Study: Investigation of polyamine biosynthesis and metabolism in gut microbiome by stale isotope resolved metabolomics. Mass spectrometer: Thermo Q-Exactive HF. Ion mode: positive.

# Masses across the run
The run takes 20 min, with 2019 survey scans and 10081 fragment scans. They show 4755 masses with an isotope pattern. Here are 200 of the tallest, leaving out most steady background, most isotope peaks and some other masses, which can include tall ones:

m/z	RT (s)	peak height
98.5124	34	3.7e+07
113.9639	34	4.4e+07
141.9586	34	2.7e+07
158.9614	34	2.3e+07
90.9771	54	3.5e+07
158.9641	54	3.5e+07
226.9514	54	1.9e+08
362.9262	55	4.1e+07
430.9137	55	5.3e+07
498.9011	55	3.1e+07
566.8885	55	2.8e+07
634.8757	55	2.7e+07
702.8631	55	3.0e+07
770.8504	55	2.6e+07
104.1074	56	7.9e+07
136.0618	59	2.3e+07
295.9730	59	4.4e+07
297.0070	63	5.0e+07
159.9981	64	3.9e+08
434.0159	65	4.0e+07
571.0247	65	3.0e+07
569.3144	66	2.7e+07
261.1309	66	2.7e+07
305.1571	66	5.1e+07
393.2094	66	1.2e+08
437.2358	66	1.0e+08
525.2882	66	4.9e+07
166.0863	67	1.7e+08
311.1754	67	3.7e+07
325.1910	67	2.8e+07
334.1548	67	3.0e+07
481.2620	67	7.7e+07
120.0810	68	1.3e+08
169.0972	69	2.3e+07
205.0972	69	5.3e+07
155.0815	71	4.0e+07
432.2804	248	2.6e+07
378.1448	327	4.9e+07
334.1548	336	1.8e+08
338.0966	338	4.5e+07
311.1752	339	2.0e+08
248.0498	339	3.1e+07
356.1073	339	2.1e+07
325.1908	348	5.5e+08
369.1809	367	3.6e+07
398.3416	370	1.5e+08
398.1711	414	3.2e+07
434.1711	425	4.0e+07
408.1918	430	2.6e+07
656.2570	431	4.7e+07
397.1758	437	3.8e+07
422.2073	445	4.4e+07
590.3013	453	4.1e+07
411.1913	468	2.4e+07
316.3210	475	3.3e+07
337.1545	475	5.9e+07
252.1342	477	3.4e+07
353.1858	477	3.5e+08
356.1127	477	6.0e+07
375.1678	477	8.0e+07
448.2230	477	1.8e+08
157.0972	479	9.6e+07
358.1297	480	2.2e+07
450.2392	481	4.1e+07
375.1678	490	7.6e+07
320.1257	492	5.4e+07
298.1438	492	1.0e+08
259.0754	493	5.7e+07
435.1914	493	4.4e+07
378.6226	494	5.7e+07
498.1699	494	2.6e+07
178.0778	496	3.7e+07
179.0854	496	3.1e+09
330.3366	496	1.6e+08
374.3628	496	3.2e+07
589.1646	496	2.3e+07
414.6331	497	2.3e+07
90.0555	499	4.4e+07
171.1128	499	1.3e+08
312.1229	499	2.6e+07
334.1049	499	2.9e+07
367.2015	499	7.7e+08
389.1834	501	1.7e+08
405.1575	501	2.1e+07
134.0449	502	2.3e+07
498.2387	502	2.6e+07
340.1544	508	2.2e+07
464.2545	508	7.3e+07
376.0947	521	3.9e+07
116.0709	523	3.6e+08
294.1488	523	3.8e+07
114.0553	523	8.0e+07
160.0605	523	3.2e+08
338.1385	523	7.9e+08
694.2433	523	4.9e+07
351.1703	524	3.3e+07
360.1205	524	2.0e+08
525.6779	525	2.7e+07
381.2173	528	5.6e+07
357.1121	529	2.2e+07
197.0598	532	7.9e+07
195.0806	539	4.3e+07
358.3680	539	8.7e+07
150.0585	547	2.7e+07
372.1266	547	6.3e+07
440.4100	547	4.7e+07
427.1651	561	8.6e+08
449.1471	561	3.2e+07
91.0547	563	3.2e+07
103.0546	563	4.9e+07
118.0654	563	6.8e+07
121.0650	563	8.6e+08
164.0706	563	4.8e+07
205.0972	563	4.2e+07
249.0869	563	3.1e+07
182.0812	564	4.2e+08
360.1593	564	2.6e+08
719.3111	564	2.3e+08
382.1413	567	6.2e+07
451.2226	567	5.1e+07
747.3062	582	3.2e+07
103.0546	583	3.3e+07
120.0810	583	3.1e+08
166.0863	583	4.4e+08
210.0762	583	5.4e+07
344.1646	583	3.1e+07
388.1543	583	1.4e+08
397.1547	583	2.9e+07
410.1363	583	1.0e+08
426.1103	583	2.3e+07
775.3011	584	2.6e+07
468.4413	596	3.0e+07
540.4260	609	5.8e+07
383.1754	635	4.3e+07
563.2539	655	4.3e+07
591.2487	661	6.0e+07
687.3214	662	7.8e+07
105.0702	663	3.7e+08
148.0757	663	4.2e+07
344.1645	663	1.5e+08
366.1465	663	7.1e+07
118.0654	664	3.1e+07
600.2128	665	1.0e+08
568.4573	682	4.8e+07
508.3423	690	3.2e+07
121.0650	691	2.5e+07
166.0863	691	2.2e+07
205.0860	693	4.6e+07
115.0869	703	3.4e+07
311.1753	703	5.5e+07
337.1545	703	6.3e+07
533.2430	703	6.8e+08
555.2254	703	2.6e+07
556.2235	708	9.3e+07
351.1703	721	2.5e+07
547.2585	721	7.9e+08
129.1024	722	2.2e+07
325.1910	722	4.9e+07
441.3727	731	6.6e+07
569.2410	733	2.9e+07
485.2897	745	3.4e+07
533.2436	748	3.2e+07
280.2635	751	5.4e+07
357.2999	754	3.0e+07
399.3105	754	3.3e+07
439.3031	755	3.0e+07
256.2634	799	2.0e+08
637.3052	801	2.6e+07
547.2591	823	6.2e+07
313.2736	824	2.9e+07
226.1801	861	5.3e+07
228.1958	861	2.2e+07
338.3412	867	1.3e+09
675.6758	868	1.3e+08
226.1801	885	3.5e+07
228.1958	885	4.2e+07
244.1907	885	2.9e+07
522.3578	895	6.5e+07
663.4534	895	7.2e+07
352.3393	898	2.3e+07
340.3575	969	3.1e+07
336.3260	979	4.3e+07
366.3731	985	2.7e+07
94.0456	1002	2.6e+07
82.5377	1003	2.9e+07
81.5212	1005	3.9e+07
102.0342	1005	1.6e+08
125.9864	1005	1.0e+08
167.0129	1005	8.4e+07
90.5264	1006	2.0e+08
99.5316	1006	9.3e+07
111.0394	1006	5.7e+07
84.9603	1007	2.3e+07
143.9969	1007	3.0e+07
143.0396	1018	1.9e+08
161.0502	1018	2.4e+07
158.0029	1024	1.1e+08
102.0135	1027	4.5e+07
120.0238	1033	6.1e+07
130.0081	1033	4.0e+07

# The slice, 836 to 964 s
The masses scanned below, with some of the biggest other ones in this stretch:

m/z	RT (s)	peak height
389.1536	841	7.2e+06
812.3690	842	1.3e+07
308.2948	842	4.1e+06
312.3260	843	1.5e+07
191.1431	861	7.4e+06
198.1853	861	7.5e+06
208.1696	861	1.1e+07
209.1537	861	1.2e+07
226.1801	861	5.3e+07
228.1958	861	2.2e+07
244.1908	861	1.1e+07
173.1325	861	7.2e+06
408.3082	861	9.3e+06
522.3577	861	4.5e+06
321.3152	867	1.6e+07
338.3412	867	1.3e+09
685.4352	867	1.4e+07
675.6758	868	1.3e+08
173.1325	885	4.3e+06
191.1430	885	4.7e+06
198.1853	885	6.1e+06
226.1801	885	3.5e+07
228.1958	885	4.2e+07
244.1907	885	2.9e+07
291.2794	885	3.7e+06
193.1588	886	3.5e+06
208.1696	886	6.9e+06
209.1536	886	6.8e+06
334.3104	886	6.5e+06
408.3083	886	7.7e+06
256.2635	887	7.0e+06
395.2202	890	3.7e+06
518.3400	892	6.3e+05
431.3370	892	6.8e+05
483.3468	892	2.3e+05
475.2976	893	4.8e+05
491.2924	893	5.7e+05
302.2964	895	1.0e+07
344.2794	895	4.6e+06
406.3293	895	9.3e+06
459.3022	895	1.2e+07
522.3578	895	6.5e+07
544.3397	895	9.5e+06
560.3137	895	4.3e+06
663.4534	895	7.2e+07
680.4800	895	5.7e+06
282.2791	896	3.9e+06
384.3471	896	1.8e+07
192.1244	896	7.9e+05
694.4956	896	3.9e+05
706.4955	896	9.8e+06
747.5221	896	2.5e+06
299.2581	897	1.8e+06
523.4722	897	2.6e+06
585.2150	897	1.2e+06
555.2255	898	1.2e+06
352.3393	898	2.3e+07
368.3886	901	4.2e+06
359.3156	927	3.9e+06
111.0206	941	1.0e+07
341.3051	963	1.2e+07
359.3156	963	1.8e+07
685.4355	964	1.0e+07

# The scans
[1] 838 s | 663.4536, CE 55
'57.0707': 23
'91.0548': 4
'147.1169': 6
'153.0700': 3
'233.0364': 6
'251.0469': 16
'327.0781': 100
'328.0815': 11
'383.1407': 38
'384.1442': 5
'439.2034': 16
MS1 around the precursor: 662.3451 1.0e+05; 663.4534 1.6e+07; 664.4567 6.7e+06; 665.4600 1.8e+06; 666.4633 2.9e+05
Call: Ion C42H64O4P+, likely [M+H]+ of C42H63O4P; structure open.

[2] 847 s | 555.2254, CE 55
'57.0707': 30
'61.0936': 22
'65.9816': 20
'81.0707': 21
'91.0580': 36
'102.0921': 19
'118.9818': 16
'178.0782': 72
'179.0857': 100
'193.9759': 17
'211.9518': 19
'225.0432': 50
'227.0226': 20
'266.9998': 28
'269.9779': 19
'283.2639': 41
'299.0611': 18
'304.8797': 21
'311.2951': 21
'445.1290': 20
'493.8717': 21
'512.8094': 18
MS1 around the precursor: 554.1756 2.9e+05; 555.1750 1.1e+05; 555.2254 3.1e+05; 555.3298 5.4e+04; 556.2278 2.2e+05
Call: Ion C34H32N2NaO4+, likely [M+Na]+ of C34H32N2O4; structure open. Another ion of the same compound would help confirm this. (p = 0.87).
Peak assignments:
- 445.1290 C27H20NNaO4+•
- 179.0857 C14H11+
- 178.0782 C14H10+•
- 102.0921 C5H12NO+
- 81.0707 C6H9+
- 57.0707 C4H9+

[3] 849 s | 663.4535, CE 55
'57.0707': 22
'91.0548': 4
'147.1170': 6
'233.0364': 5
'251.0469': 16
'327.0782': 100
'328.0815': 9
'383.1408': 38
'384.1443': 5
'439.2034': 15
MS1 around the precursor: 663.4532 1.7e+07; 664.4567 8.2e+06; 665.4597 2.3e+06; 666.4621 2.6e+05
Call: Ion C42H64O4P+, likely [M+H]+ of C42H63O4P; structure open.

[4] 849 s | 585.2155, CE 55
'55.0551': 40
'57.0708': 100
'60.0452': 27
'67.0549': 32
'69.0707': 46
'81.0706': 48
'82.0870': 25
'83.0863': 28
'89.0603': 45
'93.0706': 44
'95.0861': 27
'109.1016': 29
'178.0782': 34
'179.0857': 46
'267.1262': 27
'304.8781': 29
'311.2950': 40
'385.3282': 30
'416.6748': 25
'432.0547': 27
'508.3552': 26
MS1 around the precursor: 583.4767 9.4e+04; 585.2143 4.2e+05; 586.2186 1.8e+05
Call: Ion C35H34KN2O4+, likely [M+K]+ of C35H34N2O4; structure open. Another ion of the same compound would help confirm this. (p = 0.79).
Peak assignments:
- 267.1262 C15H20KN2+
- 179.0857 C14H11+
- 178.0782 C14H10+•
- 109.1016 C8H13+
- 95.0861 C7H11+
- 93.0706 C7H9+
- 83.0863 C6H11+
- 81.0706 C6H9+
- 69.0707 C5H9+
- 67.0549 C5H7+
- 60.0452 C2H6NO+
- 57.0708 C4H9+
- 55.0551 C4H7+

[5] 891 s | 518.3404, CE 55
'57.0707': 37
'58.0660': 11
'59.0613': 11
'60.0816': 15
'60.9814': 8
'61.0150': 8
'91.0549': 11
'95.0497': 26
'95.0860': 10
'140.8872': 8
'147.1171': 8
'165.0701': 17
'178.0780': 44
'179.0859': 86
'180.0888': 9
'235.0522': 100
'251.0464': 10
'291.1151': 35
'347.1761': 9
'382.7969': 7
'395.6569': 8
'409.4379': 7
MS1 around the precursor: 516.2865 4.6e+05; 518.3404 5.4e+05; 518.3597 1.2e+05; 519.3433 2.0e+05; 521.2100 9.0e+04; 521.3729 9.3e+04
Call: By mass alone: 147.1171 C11H15+, 95.0860 C7H11+, 95.0497 C6H7O+, 91.0549 C7H7+. No confident formula. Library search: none.

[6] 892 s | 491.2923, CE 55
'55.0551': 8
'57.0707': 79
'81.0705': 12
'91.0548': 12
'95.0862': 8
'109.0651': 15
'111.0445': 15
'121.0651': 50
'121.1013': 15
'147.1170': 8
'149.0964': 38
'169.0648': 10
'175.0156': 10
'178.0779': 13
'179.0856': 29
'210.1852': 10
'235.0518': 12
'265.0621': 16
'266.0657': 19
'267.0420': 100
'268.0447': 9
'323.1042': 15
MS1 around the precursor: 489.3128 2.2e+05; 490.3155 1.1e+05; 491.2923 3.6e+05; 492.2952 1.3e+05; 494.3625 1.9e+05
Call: Ion C28H44O5P+, likely [M+H]+ of C28H43O5P; structure open. (p = 0.91).
Peak assignments:
- 267.0420 C12H12O5P+
- 235.0518 C12H12O3P+
- 179.0856 C14H11+
- 178.0779 C14H10+•
- 175.0156 C6H8O4P+
- 169.0648 C12H9O+
- 149.0964 C10H13O+
- 147.1170 C11H15+
- 121.1013 C9H13+
- 121.0651 C8H9O+
- 111.0445 C6H7O2+
- 109.0651 C7H9O+
- 95.0862 C7H11+
- 91.0548 C7H7+
- 81.0705 C6H9+
- 57.0707 C4H9+
- 55.0551 C4H7+

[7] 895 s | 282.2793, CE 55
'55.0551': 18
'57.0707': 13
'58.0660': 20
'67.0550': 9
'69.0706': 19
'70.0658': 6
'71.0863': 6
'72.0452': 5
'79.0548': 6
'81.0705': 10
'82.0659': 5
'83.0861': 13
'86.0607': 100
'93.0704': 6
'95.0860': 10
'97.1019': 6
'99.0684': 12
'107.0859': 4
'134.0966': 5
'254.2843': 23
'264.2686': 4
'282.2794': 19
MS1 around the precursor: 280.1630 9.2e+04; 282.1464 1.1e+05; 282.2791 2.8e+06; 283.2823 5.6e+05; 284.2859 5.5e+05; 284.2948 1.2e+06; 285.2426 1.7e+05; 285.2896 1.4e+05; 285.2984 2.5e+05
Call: Ion formula C18H36NO+; adduct and structure open. (p = 1.00).
Peak assignments:
- 282.2794 precursor
- 264.2686 C18H34N+
- 254.2843 C17H36N+
- 97.1019 C7H13+
- 95.0860 C7H11+
- 93.0704 C7H9+
- 86.0607 C4H8NO+
- 83.0861 C6H11+
- 82.0659 C5H8N+
- 81.0705 C6H9+
- 79.0548 C6H7+
- 72.0452 C3H6NO+
- 71.0863 C5H11+
- 70.0658 C4H8N+
- 69.0706 C5H9+
- 67.0550 C5H7+
- 58.0660 C3H8N+
- 57.0707 C4H9+
- 55.0551 C4H7+

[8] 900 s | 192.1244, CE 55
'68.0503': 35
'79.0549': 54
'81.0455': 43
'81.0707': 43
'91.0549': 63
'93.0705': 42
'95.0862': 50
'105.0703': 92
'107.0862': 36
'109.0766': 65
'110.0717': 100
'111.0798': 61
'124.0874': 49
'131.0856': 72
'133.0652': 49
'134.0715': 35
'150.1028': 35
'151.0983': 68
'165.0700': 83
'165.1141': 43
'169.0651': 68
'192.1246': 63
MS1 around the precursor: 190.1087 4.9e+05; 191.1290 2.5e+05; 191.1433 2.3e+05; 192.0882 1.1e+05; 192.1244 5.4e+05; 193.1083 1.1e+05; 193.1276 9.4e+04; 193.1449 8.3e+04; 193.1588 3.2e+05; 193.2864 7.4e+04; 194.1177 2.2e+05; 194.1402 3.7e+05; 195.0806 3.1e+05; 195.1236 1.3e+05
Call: Ion formula C9H14N5+; adduct and structure open. (p = 0.99).
Peak assignments:
- 192.1246 precursor
- 165.1141 C8H13N4+
- 151.0983 C7H11N4+
- 150.1028 C8H12N3+
- 134.0715 C7H8N3+
- 124.0874 C6H10N3+
- 110.0717 C5H8N3+
- 109.0766 C6H9N2+
- 81.0707 C6H9+
- 81.0455 C4H5N2+
- 79.0549 C6H7+
- 68.0503 C4H6N+

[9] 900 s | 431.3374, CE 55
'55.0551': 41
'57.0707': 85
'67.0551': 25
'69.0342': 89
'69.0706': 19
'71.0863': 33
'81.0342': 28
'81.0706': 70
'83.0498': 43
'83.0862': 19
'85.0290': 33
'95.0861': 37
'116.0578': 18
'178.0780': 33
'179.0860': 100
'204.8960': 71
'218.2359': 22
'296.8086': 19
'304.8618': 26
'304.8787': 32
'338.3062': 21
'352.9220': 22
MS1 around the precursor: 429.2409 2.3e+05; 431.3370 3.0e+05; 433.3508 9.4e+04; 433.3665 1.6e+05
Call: Ion formula probably C24H47O6+. The call may need more than this one scan. (p = 0.72).
Peak assignments:
- 95.0861 C7H11+
- 85.0290 C4H5O2+
- 83.0862 C6H11+
- 83.0498 C5H7O+
- 81.0706 C6H9+
- 81.0342 C5H5O+
- 71.0863 C5H11+
- 69.0706 C5H9+
- 69.0342 C4H5O+
- 67.0551 C5H7+
- 57.0707 C4H9+
- 55.0551 C4H7+

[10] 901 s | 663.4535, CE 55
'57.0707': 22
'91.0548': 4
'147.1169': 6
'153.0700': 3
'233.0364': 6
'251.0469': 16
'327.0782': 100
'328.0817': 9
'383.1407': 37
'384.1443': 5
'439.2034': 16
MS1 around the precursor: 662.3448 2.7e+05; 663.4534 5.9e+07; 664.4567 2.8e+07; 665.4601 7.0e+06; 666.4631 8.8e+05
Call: Ion C42H64O4P+, likely [M+H]+ of C42H63O4P; structure open.

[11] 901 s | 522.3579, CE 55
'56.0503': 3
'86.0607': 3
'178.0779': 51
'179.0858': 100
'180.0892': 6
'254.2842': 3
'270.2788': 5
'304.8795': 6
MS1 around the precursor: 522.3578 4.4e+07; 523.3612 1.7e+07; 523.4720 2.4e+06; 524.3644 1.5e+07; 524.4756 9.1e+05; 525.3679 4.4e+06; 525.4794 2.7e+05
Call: Ion formula probably C33H48NO4+. (p = 0.69).
Peak assignments:
- 179.0858 C14H11+
- 178.0779 C14H10+•

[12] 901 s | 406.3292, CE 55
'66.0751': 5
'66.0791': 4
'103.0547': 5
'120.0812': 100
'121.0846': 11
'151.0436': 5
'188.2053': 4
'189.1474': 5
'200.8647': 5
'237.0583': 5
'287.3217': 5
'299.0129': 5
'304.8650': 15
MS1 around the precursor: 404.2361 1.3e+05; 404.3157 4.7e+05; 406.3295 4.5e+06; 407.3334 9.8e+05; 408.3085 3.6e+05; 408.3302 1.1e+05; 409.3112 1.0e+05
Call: Ion formula C23H45NNaO3+; adduct and structure open. Another ion of the same compound would help confirm this. (p = 0.98).
Peak assignments:
- 120.0812 C8H10N+
- 103.0547 C8H7+

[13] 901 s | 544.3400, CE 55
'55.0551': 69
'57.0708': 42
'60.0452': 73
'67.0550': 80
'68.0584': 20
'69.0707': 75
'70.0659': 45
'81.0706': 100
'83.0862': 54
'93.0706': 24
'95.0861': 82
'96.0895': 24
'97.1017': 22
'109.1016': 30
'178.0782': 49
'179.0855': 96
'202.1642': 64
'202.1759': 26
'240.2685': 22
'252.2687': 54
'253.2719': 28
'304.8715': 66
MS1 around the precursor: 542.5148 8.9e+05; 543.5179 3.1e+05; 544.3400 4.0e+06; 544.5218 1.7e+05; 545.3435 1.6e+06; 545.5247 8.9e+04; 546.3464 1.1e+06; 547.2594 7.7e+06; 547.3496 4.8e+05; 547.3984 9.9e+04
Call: Elutes with scan 11, and the two masses fit one molecule, C33H47NO4, as [M+H]+ there and [M+Na]+ here. Going by this scan only: By mass alone: 109.1016 C8H13+, 97.1017 C7H13+, 95.0861 C7H11+, 93.0706 C7H9+, 83.0862 C6H11+, 81.0706 C6H9+, 70.0659 C4H8N+. Often a marker: 70.0659 (proline immonium); isomers are possible. No confident formula. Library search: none.

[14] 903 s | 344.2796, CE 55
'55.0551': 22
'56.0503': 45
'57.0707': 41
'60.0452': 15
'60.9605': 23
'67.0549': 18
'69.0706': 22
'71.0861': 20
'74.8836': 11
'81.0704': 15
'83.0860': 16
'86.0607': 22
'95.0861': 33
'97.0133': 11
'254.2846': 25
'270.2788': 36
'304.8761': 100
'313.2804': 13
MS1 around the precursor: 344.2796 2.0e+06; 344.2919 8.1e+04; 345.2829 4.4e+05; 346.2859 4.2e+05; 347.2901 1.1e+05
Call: Ion formula probably C19H38NO4+. (p = 0.81).
Peak assignments:
- 254.2846 C17H36N+
- 95.0861 C7H11+
- 86.0607 C4H8NO+
- 83.0860 C6H11+
- 81.0704 C6H9+
- 71.0861 C5H11+
- 69.0706 C5H9+
- 67.0549 C5H7+
- 60.0452 C2H6NO+
- 57.0707 C4H9+
- 56.0503 C3H6N+
- 55.0551 C4H7+

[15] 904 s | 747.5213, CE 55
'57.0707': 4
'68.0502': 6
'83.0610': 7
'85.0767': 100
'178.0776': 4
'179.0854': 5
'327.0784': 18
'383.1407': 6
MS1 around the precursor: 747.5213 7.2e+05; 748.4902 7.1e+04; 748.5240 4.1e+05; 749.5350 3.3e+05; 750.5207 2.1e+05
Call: By mass alone: 85.0767 C4H9N2+, 83.0610 C4H7N2+. No confident formula. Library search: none.

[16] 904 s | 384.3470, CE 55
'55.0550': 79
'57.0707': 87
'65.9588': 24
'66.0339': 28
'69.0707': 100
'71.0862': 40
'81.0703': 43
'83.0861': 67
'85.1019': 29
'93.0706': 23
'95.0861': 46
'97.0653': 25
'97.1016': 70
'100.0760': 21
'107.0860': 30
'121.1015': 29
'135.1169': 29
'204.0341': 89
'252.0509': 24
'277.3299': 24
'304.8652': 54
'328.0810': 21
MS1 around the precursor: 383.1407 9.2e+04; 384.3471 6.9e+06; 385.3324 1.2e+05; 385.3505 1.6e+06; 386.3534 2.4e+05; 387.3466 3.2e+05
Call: Ion formula C23H46NO3+; adduct and structure open. (p = 1.00).
Peak assignments:
- 135.1169 C10H15+
- 121.1015 C9H13+
- 107.0860 C8H11+
- 100.0760 C5H10NO+
- 97.1016 C7H13+
- 97.0653 C6H9O+
- 95.0861 C7H11+
- 93.0706 C7H9+
- 85.1019 C6H13+
- 83.0861 C6H11+
- 81.0703 C6H9+
- 71.0862 C5H11+
- 69.0707 C5H9+
- 66.0339 C4H4N+
- 57.0707 C4H9+
- 55.0550 C4H7+

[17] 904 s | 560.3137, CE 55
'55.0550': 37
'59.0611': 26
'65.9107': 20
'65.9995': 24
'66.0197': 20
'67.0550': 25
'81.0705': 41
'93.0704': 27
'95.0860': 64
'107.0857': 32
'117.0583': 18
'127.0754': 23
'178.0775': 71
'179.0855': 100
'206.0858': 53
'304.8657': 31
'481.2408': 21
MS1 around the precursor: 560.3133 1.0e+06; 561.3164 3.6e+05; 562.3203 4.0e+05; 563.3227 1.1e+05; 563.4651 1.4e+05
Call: Comes out with scan 11, and the two masses fit one molecule, C33H47NO4, as [M+H]+ there and [M+K]+ here. Going by this scan only: Ion formula probably C26H52KNO7P+. The call may need more than this one scan. (p = 0.60).
Peak assignments:
- 179.0855 C14H11+
- 178.0775 C14H10+•
- 127.0754 C7H11O2+
- 117.0583 C8H7N+•
- 107.0857 C8H11+
- 95.0860 C7H11+
- 93.0704 C7H9+
- 81.0705 C6H9+
- 67.0550 C5H7+
- 55.0550 C4H7+

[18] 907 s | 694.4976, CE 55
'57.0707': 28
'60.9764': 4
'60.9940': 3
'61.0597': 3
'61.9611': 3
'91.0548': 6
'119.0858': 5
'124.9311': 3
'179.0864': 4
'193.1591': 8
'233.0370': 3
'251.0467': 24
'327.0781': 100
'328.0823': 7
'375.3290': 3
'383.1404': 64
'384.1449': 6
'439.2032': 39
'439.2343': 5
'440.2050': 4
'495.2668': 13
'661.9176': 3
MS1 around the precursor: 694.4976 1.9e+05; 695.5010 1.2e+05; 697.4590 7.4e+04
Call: Ion formula probably C43H69NO4P+.

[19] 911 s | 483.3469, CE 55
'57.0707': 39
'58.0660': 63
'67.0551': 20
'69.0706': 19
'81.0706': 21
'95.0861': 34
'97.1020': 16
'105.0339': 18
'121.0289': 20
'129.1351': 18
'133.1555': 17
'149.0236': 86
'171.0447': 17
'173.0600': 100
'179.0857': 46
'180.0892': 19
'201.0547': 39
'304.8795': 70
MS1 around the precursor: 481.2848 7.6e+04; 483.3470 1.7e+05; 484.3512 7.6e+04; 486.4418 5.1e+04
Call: Ion formula probably C31H47O4+. (p = 0.72).
Peak assignments:
- 201.0547 C12H9O3+
- 179.0857 C14H11+
- 173.0600 C11H9O2+
- 171.0447 C11H7O2+
- 149.0236 C8H5O3+
- 121.0289 C7H5O2+
- 105.0339 C7H5O+
- 97.1020 C7H13+
- 95.0861 C7H11+
- 81.0706 C6H9+
- 69.0706 C5H9+
- 67.0551 C5H7+
- 57.0707 C4H9+

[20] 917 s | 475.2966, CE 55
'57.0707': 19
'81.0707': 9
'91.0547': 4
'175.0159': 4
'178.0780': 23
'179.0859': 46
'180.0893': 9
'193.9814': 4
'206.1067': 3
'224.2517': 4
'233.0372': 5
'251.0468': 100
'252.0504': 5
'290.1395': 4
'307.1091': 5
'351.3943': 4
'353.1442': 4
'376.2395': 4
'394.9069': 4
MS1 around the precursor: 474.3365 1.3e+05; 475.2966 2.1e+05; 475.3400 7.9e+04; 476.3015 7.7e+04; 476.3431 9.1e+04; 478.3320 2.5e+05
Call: Ion C28H44O4P+, likely [M+H]+ of C28H43O4P; structure open. (p = 0.93).
Candidates for C28H43O4P [M+H]+, with the chance of each:
- bis(2,4-ditert-butylphenyl) hydrogen phosphate, CC(C)(C)c1ccc(OP(=O)(O)Oc2ccc(C(C)(C)C)cc2C(C)(C)C)c(C(C)(C)C)c1: 0.40
- CC(C)(C)CC(C)(C)c1ccc(OP(=O)(O)Oc2ccc(C(C)(C)CC(C)(C)C)cc2)cc1: 0.12
- bis(2,6-ditert-butylphenyl) hydrogen phosphate, CC(C)(C)c1cccc(C(C)(C)C)c1OP(=O)(O)Oc1c(C(C)(C)C)cccc1C(C)(C)C: 0.06
- bis(4-tert-butylphenyl) 2-ethylhexyl phosphate, CCCCC(CC)COP(=O)(Oc1ccc(C(C)(C)C)cc1)Oc1ccc(C(C)(C)C)cc1: 0.04
- bis(3,5-ditert-butylphenyl) hydrogen phosphate, CC(C)(C)c1cc(OP(=O)(O)Oc2cc(C(C)(C)C)cc(C(C)(C)C)c2)cc(C(C)(C)C)c1: 0.03
- other: 0.35
Peak assignments:
- 251.0468 C12H12O4P+
- 233.0372 C12H10O3P+
- 179.0859 C14H11+
- 178.0780 C14H10+•
- 175.0159 C6H8O4P+
- 81.0707 C6H9+
- 57.0707 C4H9+

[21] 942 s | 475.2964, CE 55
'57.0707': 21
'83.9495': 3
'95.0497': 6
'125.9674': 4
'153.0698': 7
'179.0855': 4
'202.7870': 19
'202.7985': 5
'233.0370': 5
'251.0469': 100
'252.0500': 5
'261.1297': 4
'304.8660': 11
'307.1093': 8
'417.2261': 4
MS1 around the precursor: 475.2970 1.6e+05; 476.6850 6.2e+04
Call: Ion C28H44O4P+, likely [M+H]+ of C28H43O4P; structure open. (p = 0.96).
Candidates for C28H43O4P [M+H]+, with the chance of each:
- bis(2,4-ditert-butylphenyl) hydrogen phosphate, CC(C)(C)c1ccc(OP(=O)(O)Oc2ccc(C(C)(C)C)cc2C(C)(C)C)c(C(C)(C)C)c1: 0.40
- CC(C)(C)CC(C)(C)c1ccc(OP(=O)(O)Oc2ccc(C(C)(C)CC(C)(C)C)cc2)cc1: 0.12
- bis(2,6-ditert-butylphenyl) hydrogen phosphate, CC(C)(C)c1cccc(C(C)(C)C)c1OP(=O)(O)Oc1c(C(C)(C)C)cccc1C(C)(C)C: 0.06
- bis(4-tert-butylphenyl) 2-ethylhexyl phosphate, CCCCC(CC)COP(=O)(Oc1ccc(C(C)(C)C)cc1)Oc1ccc(C(C)(C)C)cc1: 0.04
- bis(3,5-ditert-butylphenyl) hydrogen phosphate, CC(C)(C)c1cc(OP(=O)(O)Oc2cc(C(C)(C)C)cc(C(C)(C)C)c2)cc(C(C)(C)C)c1: 0.03
- other: 0.35
Peak assignments:
- 251.0469 C12H12O4P+
- 233.0370 C12H10O3P+
- 179.0855 C14H11+
- 153.0698 C12H9+
- 95.0497 C6H7O+
- 57.0707 C4H9+

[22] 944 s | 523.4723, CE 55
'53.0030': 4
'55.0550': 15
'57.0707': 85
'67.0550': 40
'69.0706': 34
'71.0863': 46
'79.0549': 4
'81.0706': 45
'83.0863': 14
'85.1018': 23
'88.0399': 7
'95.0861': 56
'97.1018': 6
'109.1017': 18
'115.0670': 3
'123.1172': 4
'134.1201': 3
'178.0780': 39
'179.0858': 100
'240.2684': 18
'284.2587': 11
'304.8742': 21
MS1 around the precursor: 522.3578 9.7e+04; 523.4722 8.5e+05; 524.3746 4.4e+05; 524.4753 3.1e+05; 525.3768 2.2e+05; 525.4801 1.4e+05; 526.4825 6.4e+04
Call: By mass alone: 109.1017 C8H13+, 97.1018 C7H13+, 95.0861 C7H11+, 88.0399 C3H6NO2+, 85.1018 C6H13+, 83.0863 C6H11+, 81.0706 C6H9+, 69.0706 C5H9+. No confident formula. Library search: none.

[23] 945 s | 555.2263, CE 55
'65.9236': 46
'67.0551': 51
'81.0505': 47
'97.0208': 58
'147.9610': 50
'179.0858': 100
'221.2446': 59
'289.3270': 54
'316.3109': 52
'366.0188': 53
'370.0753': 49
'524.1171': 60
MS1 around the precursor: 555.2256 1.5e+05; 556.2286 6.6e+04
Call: Ion formula C34H32N2NaO4+; adduct and structure open. Another ion of the same compound would help confirm this. Some main peaks are unassigned, so the spectrum may be mixed.

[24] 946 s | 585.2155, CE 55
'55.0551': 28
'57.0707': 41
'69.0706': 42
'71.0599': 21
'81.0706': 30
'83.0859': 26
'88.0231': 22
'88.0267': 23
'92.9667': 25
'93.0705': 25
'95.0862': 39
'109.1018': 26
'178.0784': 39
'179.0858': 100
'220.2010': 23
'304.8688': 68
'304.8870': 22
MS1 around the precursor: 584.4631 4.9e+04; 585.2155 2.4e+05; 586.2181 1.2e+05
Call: Ion C35H34KN2O4+, likely [M+K]+ of C35H34N2O4; structure open. Another ion of the same compound would help confirm this. (p = 0.80).
Peak assignments:
- 179.0858 C14H11+
- 178.0784 C14H10+•
- 109.1018 C8H13+
- 95.0862 C7H11+
- 93.0705 C7H9+
- 83.0859 C6H11+
- 81.0706 C6H9+
- 71.0599 C3H7N2+
- 69.0706 C5H9+
- 57.0707 C4H9+
- 55.0551 C4H7+

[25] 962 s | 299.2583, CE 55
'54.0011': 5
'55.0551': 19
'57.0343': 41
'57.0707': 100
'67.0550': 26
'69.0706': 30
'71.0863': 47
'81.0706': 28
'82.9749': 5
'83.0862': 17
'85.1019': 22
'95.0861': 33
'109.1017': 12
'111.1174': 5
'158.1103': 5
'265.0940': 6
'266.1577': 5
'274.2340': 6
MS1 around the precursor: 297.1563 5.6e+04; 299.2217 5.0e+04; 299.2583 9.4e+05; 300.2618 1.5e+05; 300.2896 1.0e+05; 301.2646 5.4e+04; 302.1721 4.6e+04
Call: A weak lead: MG 15:0, C18H36O4, [M+H-H2O]+. (p = 0.51).
Peak assignments:
- 111.1174 C8H15+
- 109.1017 C8H13+
- 95.0861 C7H11+
- 85.1019 C6H13+
- 83.0862 C6H11+
- 81.0706 C6H9+
- 71.0863 C5H11+
- 69.0706 C5H9+
- 67.0550 C5H7+
- 57.0707 C4H9+
- 57.0343 C3H5O+
- 55.0551 C4H7+

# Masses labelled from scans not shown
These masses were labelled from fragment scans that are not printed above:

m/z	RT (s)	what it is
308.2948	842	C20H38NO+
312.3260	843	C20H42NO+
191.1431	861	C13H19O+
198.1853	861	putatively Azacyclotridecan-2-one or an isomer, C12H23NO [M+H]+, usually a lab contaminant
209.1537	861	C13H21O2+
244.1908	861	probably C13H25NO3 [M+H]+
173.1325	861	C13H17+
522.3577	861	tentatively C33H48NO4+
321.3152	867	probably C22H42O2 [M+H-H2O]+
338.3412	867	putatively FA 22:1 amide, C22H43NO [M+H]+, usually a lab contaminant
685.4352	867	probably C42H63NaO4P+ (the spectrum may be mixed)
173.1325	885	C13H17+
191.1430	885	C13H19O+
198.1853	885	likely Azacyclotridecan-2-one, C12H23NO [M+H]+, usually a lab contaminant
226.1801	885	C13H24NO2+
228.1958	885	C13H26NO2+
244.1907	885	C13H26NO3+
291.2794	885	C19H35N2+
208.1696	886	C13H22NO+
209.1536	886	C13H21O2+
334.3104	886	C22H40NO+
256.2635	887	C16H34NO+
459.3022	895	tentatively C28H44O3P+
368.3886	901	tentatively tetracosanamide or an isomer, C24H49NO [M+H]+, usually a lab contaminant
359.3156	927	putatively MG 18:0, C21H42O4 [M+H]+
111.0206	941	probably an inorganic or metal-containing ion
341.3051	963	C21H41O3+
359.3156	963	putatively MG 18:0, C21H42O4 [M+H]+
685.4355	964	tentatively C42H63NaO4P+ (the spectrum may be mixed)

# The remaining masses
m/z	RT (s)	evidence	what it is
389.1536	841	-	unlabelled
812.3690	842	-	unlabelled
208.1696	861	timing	probably [M+H-2H2O]+ of the molecule that gives 244.1908 (C13H25NO3)
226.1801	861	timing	probably [M+H-H2O]+ of the molecule that gives 244.1908 (C13H25NO3)
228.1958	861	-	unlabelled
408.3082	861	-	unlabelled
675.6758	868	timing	probably [2M+H]+ of the molecule that gives 338.3412 (putatively FA 22:1 amide), usually a lab contaminant
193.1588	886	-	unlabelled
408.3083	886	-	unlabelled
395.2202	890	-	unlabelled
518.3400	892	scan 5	unlabelled
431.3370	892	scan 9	tentatively C24H47O6+
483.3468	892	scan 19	tentatively C31H47O4+
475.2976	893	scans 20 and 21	probably C28H43O4P [M+H]+
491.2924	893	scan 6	probably C28H43O5P [M+H]+
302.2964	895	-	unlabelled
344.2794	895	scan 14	tentatively C19H38NO4+
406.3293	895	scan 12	probably C23H45NNaO3+
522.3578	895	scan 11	tentatively C33H48NO4+, which with 544.3397 fits [M+H]+ of C33H47NO4
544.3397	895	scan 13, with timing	probably [M+Na]+ of the molecule that gives 522.3578 (tentatively C33H47NO4)
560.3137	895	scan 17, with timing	tentatively C26H52KNO7P+, though it may just be [M+K]+ of the molecule that gives 522.3578 (tentatively C33H47NO4)
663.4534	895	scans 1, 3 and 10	probably C42H63O4P [M+H]+
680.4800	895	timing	probably [M+NH4]+ of the molecule that gives 663.4534 (C42H63O4P)
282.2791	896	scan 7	C18H36NO+
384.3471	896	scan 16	C23H46NO3+
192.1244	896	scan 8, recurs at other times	C9H14N5+ (perhaps background, or a peak's tail)
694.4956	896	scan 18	tentatively C43H69NO4P+
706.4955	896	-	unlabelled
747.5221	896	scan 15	unlabelled
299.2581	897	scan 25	tentatively MG 15:0, C18H36O4 [M+H-H2O]+
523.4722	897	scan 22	unlabelled
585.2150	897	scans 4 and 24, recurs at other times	probably C35H34N2O4 [M+K]+ (perhaps background, or a peak's tail)
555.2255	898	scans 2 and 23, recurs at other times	probably C34H32N2O4 [M+Na]+ (perhaps background, or a peak's tail)
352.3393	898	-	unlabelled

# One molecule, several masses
- At 861 s, 3 masses probably come from one molecule, C13H25NO3: 244.1908 [M+H]+, 226.1801 [M+H-H2O]+ and 208.1696 [M+H-2H2O]+.
- At 867 s, 2 masses probably come from one molecule, putatively FA 22:1 amide (C22H43NO), usually a lab contaminant: 338.3412 [M+H]+ and 675.6758 [2M+H]+.
- At 895 s, 2 masses probably come from one molecule, C42H63O4P: 663.4534 [M+H]+ and 680.4800 [M+NH4]+.
- At 895 s, 2 masses probably come from one molecule, C33H47NO4: 522.3578 [M+H]+ and 544.3397 [M+Na]+.